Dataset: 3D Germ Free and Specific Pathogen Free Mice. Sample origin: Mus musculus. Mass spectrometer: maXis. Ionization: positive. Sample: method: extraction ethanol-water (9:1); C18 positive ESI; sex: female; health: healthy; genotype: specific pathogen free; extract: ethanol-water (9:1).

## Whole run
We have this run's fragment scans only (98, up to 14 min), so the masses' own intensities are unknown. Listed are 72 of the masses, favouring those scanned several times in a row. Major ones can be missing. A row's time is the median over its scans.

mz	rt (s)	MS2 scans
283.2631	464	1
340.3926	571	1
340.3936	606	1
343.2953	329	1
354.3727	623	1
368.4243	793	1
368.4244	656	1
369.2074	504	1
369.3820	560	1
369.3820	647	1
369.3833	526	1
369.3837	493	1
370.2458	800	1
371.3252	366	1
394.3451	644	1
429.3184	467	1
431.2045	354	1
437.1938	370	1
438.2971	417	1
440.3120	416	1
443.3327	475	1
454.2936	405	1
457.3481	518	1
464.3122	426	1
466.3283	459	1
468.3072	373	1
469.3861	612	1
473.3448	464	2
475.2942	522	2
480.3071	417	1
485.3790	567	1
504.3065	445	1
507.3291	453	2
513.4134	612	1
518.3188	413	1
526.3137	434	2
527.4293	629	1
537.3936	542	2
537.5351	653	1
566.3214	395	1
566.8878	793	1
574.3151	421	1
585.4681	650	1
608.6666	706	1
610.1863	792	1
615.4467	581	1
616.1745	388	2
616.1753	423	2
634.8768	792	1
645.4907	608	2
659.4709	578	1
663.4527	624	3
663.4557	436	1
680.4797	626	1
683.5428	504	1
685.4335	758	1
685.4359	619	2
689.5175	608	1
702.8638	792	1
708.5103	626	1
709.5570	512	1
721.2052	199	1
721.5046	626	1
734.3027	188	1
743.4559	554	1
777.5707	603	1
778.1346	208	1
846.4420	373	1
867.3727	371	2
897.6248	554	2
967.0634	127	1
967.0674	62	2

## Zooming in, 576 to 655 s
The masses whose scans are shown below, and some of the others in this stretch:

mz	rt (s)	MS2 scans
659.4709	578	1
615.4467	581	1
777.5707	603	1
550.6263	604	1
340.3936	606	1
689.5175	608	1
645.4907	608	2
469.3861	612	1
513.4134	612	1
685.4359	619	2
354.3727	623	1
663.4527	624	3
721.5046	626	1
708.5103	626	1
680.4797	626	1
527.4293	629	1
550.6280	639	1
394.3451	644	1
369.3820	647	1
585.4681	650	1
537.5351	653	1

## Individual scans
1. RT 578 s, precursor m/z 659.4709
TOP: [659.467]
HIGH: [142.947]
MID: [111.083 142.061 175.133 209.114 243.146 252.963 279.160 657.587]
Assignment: Tentative composition C34H68NaO10+. Another ion of the same compound would help confirm this.

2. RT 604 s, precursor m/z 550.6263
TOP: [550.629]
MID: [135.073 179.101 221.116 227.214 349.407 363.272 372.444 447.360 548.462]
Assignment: Tentative composition C38H80N+. This scan alone may not settle the call. Some main peaks are unassigned, so the spectrum may be mixed.

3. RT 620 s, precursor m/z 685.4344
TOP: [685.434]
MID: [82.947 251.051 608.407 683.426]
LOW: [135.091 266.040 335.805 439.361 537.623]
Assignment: Ion formula C42H63NaO4P+; adduct and structure open. Another ion of the same compound would help confirm this.

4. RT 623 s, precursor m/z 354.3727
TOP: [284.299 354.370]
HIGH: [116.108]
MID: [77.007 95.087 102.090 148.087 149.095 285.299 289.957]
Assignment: C23H48NO+; most likely C23H47NO as [M+H]+. No structure assigned.

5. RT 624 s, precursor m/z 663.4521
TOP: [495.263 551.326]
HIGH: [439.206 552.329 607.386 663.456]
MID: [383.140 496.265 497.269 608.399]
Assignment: Likely Tris(2,4-di-tert-butylphenyl)phosphate, CC(C)(C)c1ccc(OP(=O)(Oc2ccc(C(C)(C)C)cc2C(C)(C)C)Oc2ccc(C(C)(C)C)cc2C(C)(C)C)c(C(C)(C)C)c1 or a close isomer (C42H63O4P, [M+H]+). Likely class: Organic phosphoric acids and derivatives.
Candidates for C42H63O4P [M+H]+, with the chance of each:
0.22 Tris(2,4-di-tert-butylphenyl)phosphate, CC(C)(C)c1ccc(OP(=O)(Oc2ccc(C(C)(C)C)cc2C(C)(C)C)Oc2ccc(C(C)(C)C)cc2C(C)(C)C)c(C(C)(C)C)c1
0.04 tris(2,6-ditert-butylphenyl) phosphate, CC(C)(C)c1cccc(C(C)(C)C)c1OP(=O)(Oc1c(C(C)(C)C)cccc1C(C)(C)C)Oc1c(C(C)(C)C)cccc1C(C)(C)C
0.74 not listed
Assigned peaks:
383.140 = C22H24O4P+
439.206 = C26H32O4P+
495.263 = C30H40O4P+
551.326 = C34H48O4P+
608.399 = C38H57O4P+•
663.456 = C42H64O4P+ precursor

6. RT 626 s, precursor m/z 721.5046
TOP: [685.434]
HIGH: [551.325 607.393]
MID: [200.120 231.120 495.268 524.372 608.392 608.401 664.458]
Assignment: Tentative composition C44H70N2O4P+. Another ion of the same compound would help confirm this.

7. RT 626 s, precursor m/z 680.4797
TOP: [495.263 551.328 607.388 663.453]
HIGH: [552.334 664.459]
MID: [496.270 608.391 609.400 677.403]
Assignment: Appears at about the same time as scan 5, and the two masses fit one molecule, C42H63O4P, as [M+H]+ there and [M+NH4]+ here. Likely Tris(2,4-di-tert-butylphenyl)phosphate, CC(C)(C)c1ccc(OP(=O)(Oc2ccc(C(C)(C)C)cc2C(C)(C)C)Oc2ccc(C(C)(C)C)cc2C(C)(C)C)c(C(C)(C)C)c1 (C42H63O4P, [M+NH4]+). Likely class: Organic phosphoric acids and derivatives.
Candidates for C42H63O4P [M+NH4]+, with the chance of each:
0.77 Tris(2,4-di-tert-butylphenyl)phosphate, CC(C)(C)c1ccc(OP(=O)(Oc2ccc(C(C)(C)C)cc2C(C)(C)C)Oc2ccc(C(C)(C)C)cc2C(C)(C)C)c(C(C)(C)C)c1
0.23 not listed
Assigned peaks:
495.263 = C30H40O4P+
551.328 = C34H48O4P+
552.334 = C34H49O4P+•
607.388 = C38H56O4P+ loss of C4H11N
663.453 = C42H64O4P+ loss of NH3
664.459 = C42H65O4P+•

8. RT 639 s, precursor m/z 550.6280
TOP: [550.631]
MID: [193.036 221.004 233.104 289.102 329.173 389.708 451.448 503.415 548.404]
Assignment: Tentative composition C38H80N+. Some main peaks are unassigned, so the spectrum may be mixed.

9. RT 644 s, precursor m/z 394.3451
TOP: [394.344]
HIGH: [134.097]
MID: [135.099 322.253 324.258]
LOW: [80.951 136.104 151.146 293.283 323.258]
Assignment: Likely DODPA, CC(C)(C)CC(C)(C)c1ccc(Nc2ccc(C(C)(C)CC(C)(C)C)cc2)cc1 (C28H43N, [M+H]+). Likely class: Benzene and substituted derivatives.
Candidates for C28H43N [M+H]+, with the chance of each:
0.79 DODPA, CC(C)(C)CC(C)(C)c1ccc(Nc2ccc(C(C)(C)CC(C)(C)C)cc2)cc1
0.21 not listed
Assigned peaks:
134.097 = C9H12N+
322.253 = C23H32N+ loss of C5H12
394.344 = C28H44N+ precursor

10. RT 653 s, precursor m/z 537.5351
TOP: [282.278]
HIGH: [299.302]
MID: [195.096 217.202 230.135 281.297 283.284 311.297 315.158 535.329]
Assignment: Tentative composition C34H69N2O2+.

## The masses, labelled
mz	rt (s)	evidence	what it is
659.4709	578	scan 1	tentatively C34H68NaO10+
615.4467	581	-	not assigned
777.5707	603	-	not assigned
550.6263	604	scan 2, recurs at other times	tentatively C38H80N+ (the spectrum may be mixed) (perhaps background, or a peak's tail)
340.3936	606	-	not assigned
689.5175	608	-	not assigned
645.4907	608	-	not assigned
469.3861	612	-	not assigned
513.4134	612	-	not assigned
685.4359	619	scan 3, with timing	probably [M+Na]+ of the molecule that gives 663.4527 (likely Tris(2,4-di-tert-butylphenyl)phosphate or an isomer), usually a lab contaminant
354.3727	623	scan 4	probably C23H47NO [M+H]+
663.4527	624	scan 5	likely Tris(2,4-di-tert-butylphenyl)phosphate or an isomer, C42H63O4P [M+H]+, usually a lab contaminant
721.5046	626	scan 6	tentatively C44H70N2O4P+
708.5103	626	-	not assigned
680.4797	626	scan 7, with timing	probably [M+NH4]+ of the molecule that gives 663.4527 (likely Tris(2,4-di-tert-butylphenyl)phosphate or an isomer), usually a lab contaminant
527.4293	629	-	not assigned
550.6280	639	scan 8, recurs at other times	tentatively C38H80N+ (the spectrum may be mixed) (perhaps background, or a peak's tail)
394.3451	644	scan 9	likely DODPA, C28H43N [M+H]+, usually a lab contaminant
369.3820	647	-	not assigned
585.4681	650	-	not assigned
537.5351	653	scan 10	tentatively C34H69N2O2+

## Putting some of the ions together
- At 624 s, 3 masses probably come from one molecule, likely Tris(2,4-di-tert-butylphenyl)phosphate or an isomer (C42H63O4P), usually a lab contaminant: 663.4527 [M+H]+, 685.4359 [M+Na]+ and 680.4797 [M+NH4]+.